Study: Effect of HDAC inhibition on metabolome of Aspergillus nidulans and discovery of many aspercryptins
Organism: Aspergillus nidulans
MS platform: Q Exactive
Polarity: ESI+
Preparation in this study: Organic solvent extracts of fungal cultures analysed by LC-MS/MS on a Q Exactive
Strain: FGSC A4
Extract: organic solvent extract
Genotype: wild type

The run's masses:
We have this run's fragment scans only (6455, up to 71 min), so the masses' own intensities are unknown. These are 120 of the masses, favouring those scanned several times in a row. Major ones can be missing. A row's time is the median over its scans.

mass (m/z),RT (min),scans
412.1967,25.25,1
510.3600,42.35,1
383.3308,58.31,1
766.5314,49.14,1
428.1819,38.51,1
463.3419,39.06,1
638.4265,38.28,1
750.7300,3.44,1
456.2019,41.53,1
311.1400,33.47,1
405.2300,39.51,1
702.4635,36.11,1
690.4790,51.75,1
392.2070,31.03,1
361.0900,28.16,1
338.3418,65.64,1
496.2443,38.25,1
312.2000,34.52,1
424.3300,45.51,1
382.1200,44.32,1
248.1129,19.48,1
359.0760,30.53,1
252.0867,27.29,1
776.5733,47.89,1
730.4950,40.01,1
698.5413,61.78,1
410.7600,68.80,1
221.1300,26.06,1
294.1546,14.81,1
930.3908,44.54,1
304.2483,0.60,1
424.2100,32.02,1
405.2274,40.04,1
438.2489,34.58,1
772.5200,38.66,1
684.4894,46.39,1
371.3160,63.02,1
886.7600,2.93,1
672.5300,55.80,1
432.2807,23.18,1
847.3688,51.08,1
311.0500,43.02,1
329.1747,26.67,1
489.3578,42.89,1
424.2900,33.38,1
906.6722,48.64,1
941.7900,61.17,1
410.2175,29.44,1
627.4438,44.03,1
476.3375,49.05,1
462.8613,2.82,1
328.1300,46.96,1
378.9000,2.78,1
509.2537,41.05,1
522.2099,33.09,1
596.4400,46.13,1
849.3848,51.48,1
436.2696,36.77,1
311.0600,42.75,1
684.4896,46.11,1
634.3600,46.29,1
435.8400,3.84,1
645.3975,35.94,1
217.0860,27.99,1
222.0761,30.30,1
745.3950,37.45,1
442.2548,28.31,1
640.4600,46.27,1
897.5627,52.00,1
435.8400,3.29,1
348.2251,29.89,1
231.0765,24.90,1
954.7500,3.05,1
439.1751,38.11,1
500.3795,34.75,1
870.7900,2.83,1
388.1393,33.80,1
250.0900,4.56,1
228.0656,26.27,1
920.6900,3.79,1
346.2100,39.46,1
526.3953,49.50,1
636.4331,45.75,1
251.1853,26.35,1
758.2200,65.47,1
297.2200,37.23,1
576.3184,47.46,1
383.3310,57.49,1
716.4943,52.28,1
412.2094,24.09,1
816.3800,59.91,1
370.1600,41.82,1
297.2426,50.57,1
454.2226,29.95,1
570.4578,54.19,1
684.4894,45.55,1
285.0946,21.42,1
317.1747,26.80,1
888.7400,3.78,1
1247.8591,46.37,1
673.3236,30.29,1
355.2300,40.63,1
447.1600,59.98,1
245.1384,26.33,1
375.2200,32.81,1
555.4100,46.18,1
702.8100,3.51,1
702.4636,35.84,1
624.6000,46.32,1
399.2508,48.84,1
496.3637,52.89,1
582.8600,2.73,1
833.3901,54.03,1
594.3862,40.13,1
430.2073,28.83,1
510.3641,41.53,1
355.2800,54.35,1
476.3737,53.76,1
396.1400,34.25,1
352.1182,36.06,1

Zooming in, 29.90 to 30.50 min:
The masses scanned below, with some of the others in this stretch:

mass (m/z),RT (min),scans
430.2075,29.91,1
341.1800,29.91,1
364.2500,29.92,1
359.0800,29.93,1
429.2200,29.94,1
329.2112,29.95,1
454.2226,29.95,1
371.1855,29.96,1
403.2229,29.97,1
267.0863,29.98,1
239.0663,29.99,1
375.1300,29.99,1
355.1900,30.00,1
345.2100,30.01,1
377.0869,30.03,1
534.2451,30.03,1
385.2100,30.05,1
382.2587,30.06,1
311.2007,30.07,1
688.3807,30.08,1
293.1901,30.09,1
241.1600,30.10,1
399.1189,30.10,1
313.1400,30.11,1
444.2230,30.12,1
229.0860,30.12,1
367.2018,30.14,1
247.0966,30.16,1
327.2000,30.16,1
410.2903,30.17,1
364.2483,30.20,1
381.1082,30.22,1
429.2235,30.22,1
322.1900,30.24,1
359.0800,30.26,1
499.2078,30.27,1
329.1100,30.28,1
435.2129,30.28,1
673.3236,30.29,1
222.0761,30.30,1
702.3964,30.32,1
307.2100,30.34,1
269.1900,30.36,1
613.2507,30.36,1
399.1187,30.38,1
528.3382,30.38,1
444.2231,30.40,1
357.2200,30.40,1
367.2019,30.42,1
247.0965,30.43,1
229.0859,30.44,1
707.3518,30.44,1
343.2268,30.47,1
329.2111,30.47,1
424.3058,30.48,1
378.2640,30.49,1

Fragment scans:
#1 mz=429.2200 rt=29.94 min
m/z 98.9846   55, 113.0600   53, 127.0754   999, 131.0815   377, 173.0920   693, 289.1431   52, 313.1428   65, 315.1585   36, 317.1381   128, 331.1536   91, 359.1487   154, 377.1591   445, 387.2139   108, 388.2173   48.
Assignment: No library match. Candidate ion formulas, none certain: C24H33N2O3S+, score 0.08. Fragments with one fitting formula: 173.0920 C7H13N2O3+, 131.0815 C5H11N2O2+, 113.0600 C6H9O2+.

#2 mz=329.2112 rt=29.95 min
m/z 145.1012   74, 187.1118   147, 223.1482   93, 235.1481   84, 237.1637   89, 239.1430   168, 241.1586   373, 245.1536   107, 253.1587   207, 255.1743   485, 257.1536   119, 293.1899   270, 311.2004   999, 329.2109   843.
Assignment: The ion is C21H29O3+. Confidence 1.00.
Peaks: 329.2109: precursor; 311.2004: C21H27O2+; 293.1899: C21H25O+; 257.1536: C17H21O2+; 255.1743: C18H23O+; 253.1587: C18H21O+; 245.1536: C16H21O2+; 241.1586: C17H21O+; 239.1430: C17H19O+; 237.1637: C18H21+; 235.1481: C18H19+; 223.1482: C17H19+; 187.1118: C13H15O+; 145.1012: C11H13+

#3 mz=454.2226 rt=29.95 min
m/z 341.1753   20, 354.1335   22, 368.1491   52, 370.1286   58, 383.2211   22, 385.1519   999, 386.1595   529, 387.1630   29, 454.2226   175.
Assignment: Best ion formula, uncertain: C26H32NO6+. Confidence 0.68.
Peaks: 454.2226: precursor; 386.1595: C21H24NO6+; 385.1519: C21H23NO6+•; 370.1286: C20H20NO6+; 368.1491: C21H22NO5+

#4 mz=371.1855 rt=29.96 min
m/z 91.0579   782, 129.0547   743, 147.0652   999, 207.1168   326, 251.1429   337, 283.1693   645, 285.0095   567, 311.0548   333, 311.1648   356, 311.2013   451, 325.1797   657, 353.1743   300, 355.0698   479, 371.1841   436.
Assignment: The ion is C22H27O5+. Confidence 0.99.
Peaks: 371.1841: precursor; 353.1743: C22H25O4+; 325.1797: C21H25O3+; 311.1648: C20H23O3+; 283.1693: C19H23O2+; 251.1429: C18H19O+; 207.1168: C16H15+; 147.0652: C6H11O4+; 129.0547: C6H9O3+

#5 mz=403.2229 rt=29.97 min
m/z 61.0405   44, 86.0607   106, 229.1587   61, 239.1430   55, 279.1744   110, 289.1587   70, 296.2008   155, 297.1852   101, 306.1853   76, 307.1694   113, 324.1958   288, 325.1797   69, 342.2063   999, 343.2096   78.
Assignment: Best ion formula, uncertain: C22H31N2O5+. Confidence 0.77.
Peaks: 342.2063: C21H28NO3+; 325.1797: C21H25O3+; 324.1958: C21H26NO2+; 307.1694: C21H23O2+; 306.1853: C21H24NO+; 297.1852: C20H25O2+; 296.2008: C20H26NO+; 289.1587: C21H21O+; 279.1744: C20H23O+; 239.1430: C17H19O+; 229.1587: C16H21O+; 86.0607: C4H8NO+

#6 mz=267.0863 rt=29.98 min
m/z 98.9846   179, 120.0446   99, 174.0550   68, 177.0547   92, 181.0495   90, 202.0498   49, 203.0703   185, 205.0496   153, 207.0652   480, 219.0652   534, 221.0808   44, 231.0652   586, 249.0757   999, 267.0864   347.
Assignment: Likely formula C13H14O6 ([M+H]+, ion C13H15O6+). Confidence 0.84.
Peaks: 267.0864: precursor; 249.0757: C13H13O5+; 231.0652: C13H11O4+; 221.0808: C12H13O4+; 219.0652: C12H11O4+; 207.0652: C11H11O4+; 205.0496: C11H9O4+; 203.0703: C12H11O3+; 181.0495: C9H9O4+; 177.0547: C10H9O3+

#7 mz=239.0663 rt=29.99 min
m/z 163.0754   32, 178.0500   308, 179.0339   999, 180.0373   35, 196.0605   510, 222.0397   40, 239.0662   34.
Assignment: Best ion formula, uncertain: C10H11N2O5+. Confidence 0.84.
Peaks: 239.0662: precursor; 222.0397: C10H8NO5+; 196.0605: C9H10NO4+; 179.0339: C9H7O4+; 178.0500: C9H8NO3+

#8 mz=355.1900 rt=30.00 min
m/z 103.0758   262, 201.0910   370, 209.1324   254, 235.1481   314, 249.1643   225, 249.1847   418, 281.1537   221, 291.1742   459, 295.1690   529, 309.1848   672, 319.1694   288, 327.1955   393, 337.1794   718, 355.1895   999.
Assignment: The ion is C22H27O4+. Confidence 0.99.
Peaks: 355.1895: precursor; 337.1794: C22H25O3+; 327.1955: C21H27O3+; 319.1694: C22H23O2+; 309.1848: C21H25O2+; 295.1690: C20H23O2+; 291.1742: C21H23O+; 281.1537: C19H21O2+; 249.1643: C19H21+; 235.1481: C18H19+; 209.1324: C16H17+; 201.0910: C13H13O2+; 103.0758: C5H11O2+

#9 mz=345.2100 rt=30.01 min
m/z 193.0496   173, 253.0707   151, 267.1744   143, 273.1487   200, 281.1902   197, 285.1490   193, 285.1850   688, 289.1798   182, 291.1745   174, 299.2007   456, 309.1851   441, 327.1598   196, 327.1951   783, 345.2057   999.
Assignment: Likely calcium adduct ion: CaC17H36NOCl+. Confidence 0.65.

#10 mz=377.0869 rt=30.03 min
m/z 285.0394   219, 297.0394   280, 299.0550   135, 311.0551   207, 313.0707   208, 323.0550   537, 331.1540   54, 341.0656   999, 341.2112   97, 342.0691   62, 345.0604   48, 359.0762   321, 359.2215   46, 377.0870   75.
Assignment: Likely formula C18H16O9 ([M+H]+, ion C18H17O9+). Confidence 0.97.
Ranked candidates for C18H16O9 [M+H]+: O=C1c2cc(O)cc(O)c2C(=O)c2c1cc(O)c(C(CO)C(O)CO)c2O (in silico): 0.14; something else: 0.86
Peaks: 377.0870: precursor; 359.0762: C18H15O8+; 345.0604: C17H13O8+; 341.0656: C18H13O7+; 323.0550: C18H11O6+; 313.0707: C17H13O6+; 311.0551: C17H11O6+; 299.0550: C16H11O6+; 297.0394: C16H9O6+; 285.0394: C15H9O6+

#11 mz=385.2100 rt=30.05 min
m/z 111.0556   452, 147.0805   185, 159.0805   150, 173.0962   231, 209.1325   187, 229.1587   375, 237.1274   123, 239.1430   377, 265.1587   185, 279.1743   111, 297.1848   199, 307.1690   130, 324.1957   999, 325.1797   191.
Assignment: Likely calcium adduct ion: CaC14H34N4O4Na+. Confidence 0.67.

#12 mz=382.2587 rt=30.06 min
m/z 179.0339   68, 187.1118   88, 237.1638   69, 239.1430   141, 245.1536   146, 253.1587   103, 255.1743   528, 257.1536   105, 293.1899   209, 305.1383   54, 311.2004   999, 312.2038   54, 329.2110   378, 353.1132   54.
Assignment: Likely formula C21H32O5 ([M+NH4]+, ion C21H36NO5+). Confidence 0.95.
Peaks: 329.2110: C21H29O3+; 311.2004: C21H27O2+; 293.1899: C21H25O+; 255.1743: C18H23O+; 253.1587: C18H21O+; 237.1638: C18H21+; 187.1118: C13H15O+; 179.0339: C9H7O4+

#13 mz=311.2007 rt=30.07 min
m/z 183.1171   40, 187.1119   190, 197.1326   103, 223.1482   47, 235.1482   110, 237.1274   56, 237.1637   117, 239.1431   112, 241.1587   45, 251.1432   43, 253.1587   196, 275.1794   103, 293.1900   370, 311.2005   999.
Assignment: The ion is C21H27O2+. Confidence 1.00.
Peaks: 311.2005: precursor; 293.1900: C21H25O+; 275.1794: C21H23+; 253.1587: C18H21O+; 251.1432: C18H19O+; 241.1587: C17H21O+; 239.1431: C17H19O+; 237.1637: C18H21+; 237.1274: C17H17O+; 235.1482: C18H19+; 223.1482: C17H19+; 197.1326: C15H17+; 187.1119: C13H15O+; 183.1171: C14H15+

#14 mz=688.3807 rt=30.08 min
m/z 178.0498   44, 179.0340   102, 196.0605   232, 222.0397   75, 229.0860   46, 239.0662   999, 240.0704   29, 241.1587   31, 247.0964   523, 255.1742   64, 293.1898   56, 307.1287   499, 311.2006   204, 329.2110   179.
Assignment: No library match. Candidate ion formulas, none certain: C36H54N3O10+, score 0.11.

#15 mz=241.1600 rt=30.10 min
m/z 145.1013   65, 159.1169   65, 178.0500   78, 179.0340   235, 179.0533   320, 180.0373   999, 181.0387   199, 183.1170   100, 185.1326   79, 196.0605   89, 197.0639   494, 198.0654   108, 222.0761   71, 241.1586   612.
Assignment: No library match. No formula scored well. Fragments with one fitting formula: 159.1169 C12H15+, 145.1013 C11H13+.

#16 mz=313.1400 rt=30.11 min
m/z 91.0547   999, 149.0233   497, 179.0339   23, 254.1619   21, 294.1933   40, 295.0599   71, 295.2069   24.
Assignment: Best ion formula, uncertain: C14H21N2O6+. Another ion of the same compound would help confirm this. Confidence 0.62.
Peaks: 149.0233: C8H5O3+; 91.0547: C7H7+

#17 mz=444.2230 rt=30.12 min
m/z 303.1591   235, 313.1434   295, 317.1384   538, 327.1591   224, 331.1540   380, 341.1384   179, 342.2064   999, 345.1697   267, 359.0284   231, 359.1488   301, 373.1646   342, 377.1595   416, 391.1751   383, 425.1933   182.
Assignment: Likely formula C21H30O9 ([M+NH4]+, ion C21H34NO9+). Confidence 0.99.
Peaks: 391.1751: C21H27O7+; 377.1595: C20H25O7+; 373.1646: C21H25O6+; 359.1488: C20H23O6+; 345.1697: C20H25O5+; 342.2064: C18H30O6+•; 341.1384: C20H21O5+; 331.1540: C19H23O5+; 327.1591: C20H23O4+; 317.1384: C18H21O5+; 313.1434: C19H21O4+; 303.1591: C18H23O4+

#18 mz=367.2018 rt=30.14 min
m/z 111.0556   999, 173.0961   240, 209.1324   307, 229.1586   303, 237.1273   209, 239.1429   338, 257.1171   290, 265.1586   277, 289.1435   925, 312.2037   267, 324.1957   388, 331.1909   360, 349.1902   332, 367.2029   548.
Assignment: Best ion formula, uncertain: C22H27N2O3+. Confidence 0.65.
Peaks: 367.2029: precursor; 324.1957: C21H26NO2+; 265.1586: C19H21O+; 257.1171: C16H17O3+; 239.1429: C17H19O+; 237.1273: C17H17O+; 229.1586: C16H21O+; 209.1324: C16H17+; 173.0961: C12H13O+; 111.0556: C5H7N2O+

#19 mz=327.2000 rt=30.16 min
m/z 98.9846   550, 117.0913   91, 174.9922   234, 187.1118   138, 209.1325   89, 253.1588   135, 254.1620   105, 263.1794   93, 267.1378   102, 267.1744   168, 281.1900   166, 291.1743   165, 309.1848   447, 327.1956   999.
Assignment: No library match. No formula scored well. Fragments with one fitting formula: 117.0913 C6H13O2+.

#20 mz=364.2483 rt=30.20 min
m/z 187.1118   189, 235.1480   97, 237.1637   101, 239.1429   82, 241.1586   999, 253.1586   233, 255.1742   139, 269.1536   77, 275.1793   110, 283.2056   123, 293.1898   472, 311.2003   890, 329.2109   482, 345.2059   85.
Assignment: Likely formula C21H30O4 ([M+NH4]+, ion C21H34NO4+). Confidence 0.94.
Ranked candidates for C21H30O4 [M+NH4]+: Corticosterone, CC12CCC(=O)C=C1CCC1C2C(O)CC2(C)C(C(=O)CO)CCC12: 0.13; something else: 0.87
Peaks: 329.2109: C21H29O3+; 311.2003: C21H27O2+; 293.1898: C21H25O+; 283.2056: C20H27O+; 275.1793: C21H23+; 269.1536: C18H21O2+; 255.1742: C18H23O+; 253.1586: C18H21O+; 237.1637: C18H21+; 235.1480: C18H19+; 187.1118: C13H15O+

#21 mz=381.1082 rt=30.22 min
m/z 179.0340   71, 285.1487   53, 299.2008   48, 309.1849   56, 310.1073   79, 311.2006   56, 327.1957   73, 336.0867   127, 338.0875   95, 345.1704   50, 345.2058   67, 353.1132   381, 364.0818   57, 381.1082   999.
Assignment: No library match. Candidate ion formulas, none certain: C20H17N2O6+, score 0.80. Top candidate: [M+H]+ of C20H16N2O6. Assuming C20H17N2O6+: fragments: 364.0818 C20H14NO6+, 353.1132 C19H17N2O5+, 336.0867 C19H14NO5+, 310.1073 C18H16NO4+, 179.0340 C9H7O4+. Neutral losses: NH3 to 364.0818, CO to 353.1132, CH3NO to 336.0867.

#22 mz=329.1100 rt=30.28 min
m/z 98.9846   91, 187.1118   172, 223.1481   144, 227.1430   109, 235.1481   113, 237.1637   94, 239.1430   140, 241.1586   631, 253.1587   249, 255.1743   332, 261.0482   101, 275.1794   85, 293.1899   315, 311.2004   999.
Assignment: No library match. No formula scored well. Neutral losses: C5H8 to 261.0482.

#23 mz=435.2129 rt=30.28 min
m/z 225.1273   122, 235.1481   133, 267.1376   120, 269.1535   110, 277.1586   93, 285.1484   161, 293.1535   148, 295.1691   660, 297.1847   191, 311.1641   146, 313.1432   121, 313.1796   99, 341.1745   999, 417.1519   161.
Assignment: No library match. Candidate ion formulas, none certain: C22H31N2O7+, score 0.44.

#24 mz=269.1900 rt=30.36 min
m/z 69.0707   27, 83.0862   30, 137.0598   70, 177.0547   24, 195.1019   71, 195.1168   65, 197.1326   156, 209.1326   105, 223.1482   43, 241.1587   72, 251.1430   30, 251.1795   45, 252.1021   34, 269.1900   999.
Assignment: The ion is C19H25O+. Confidence 0.97.
Peaks: 269.1900: precursor; 251.1795: C19H23+; 241.1587: C17H21O+; 223.1482: C17H19+; 209.1326: C16H17+; 197.1326: C15H17+; 195.1168: C15H15+; 83.0862: C6H11+; 69.0707: C5H9+

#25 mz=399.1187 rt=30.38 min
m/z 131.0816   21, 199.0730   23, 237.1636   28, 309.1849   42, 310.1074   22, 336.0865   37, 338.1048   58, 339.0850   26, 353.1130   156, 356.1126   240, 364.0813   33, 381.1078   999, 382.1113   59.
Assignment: Best ion formula, uncertain: C20H19N2O7+. Confidence 0.65.
Peaks: 381.1078: C20H17N2O6+; 356.1126: C19H18NO6+; 353.1130: C19H17N2O5+; 338.1048: C19H16NO5+

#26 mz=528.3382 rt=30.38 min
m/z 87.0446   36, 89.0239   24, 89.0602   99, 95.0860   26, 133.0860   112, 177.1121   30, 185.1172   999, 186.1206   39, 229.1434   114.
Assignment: Likely formula C24H46O11 ([M+NH4]+, ion C24H50NO11+). Confidence 0.98.
Peaks: 229.1434: C12H21O4+; 185.1172: C10H17O3+; 133.0860: C6H13O3+; 89.0602: C4H9O2+

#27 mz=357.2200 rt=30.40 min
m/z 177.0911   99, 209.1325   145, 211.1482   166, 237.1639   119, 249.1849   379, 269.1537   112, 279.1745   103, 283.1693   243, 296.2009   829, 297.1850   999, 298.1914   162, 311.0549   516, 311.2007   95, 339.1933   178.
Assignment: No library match. No formula scored well. Neutral losses: C6H6 to 279.1745.

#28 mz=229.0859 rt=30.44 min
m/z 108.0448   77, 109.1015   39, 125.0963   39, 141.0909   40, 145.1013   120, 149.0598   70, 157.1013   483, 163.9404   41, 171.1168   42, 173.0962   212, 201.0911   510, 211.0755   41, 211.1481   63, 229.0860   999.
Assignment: The ion is C14H13O3+. Confidence 1.00.
Peaks: 229.0860: precursor; 211.0755: C14H11O2+; 201.0911: C13H13O2+; 173.0962: C12H13O+; 157.1013: C12H13+; 149.0598: C9H9O2+; 145.1013: C11H13+

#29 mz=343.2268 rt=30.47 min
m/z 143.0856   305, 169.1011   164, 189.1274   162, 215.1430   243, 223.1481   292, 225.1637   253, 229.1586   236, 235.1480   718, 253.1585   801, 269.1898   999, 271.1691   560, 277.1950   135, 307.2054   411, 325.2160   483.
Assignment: The ion is C22H31O3+. Confidence 1.00.
Peaks: 325.2160: C22H29O2+; 307.2054: C22H27O+; 277.1950: C21H25+; 271.1691: C18H23O2+; 269.1898: C19H25O+; 253.1585: C18H21O+; 229.1586: C16H21O+; 225.1637: C17H21+; 223.1481: C17H19+; 215.1430: C15H19O+; 189.1274: C13H17O+; 169.1011: C13H13+; 143.0856: C11H11+

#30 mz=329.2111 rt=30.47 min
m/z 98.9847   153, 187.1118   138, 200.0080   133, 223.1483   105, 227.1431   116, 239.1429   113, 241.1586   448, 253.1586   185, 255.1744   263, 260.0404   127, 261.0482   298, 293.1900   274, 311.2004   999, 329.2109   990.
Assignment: The ion is C21H29O3+. Confidence 1.00.
Peaks: 329.2109: precursor; 311.2004: C21H27O2+; 293.1900: C21H25O+; 255.1744: C18H23O+; 253.1586: C18H21O+; 241.1586: C17H21O+; 239.1429: C17H19O+; 227.1431: C16H19O+; 223.1483: C17H19+; 187.1118: C13H15O+

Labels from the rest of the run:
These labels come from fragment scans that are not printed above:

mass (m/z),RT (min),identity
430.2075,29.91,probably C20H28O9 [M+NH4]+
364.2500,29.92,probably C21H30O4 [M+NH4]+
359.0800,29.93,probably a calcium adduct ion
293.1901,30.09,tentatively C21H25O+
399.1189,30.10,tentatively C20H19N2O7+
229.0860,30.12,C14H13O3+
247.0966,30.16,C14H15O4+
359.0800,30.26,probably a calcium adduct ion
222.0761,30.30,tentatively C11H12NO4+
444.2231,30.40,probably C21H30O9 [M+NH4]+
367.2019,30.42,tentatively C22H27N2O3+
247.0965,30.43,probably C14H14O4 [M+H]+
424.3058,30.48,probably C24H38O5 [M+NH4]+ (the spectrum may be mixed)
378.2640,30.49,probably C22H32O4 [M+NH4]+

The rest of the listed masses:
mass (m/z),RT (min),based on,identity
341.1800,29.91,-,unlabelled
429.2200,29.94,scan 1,unlabelled
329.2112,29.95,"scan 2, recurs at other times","C21H29O3+ (perhaps background, or a peak's tail)"
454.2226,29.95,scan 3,tentatively C26H32NO6+
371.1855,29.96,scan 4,C22H27O5+
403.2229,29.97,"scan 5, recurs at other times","tentatively C22H31N2O5+ (perhaps background, or a peak's tail)"
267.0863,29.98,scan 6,probably C13H14O6 [M+H]+
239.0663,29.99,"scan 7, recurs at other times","tentatively C10H11N2O5+ (perhaps background, or a peak's tail)"
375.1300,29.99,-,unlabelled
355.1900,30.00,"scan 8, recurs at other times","C22H27O4+ (perhaps background, or a peak's tail)"
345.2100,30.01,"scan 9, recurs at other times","probably a calcium adduct ion (perhaps background, or a peak's tail)"
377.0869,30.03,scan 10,probably C18H16O9 [M+H]+
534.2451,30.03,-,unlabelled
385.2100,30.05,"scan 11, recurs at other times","probably a calcium adduct ion (perhaps background, or a peak's tail)"
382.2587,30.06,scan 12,probably C21H32O5 [M+NH4]+
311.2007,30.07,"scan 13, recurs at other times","C21H27O2+ (perhaps background, or a peak's tail)"
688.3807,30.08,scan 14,unlabelled
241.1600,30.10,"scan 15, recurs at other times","unlabelled (perhaps background, or a peak's tail)"
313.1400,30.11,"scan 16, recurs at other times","tentatively C14H21N2O6+ (perhaps background, or a peak's tail)"
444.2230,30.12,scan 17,probably C21H30O9 [M+NH4]+
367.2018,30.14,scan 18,tentatively C22H27N2O3+
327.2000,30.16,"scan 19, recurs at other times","unlabelled (perhaps background, or a peak's tail)"
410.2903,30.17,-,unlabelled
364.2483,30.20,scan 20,probably C21H30O4 [M+NH4]+
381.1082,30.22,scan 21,unlabelled
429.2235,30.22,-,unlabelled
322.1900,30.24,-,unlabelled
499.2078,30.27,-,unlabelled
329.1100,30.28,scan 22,unlabelled
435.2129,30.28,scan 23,unlabelled
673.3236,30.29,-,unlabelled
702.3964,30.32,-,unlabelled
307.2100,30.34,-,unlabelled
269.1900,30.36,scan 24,C19H25O+
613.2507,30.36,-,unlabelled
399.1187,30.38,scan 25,tentatively C20H19N2O7+
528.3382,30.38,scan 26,probably C24H46O11 [M+NH4]+
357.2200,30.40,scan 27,unlabelled
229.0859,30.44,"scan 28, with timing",probably [M+H-H2O]+ of the molecule that gives 247.0965 (C14H14O4)
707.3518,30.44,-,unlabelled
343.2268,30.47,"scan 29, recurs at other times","C22H31O3+ (perhaps background, or a peak's tail)"
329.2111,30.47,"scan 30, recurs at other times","C21H29O3+ (perhaps background, or a peak's tail)"

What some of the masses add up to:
- At 30.43 min, 2 masses probably come from one molecule, C14H14O4: 247.0965 [M+H]+ and 229.0859 [M+H-H2O]+.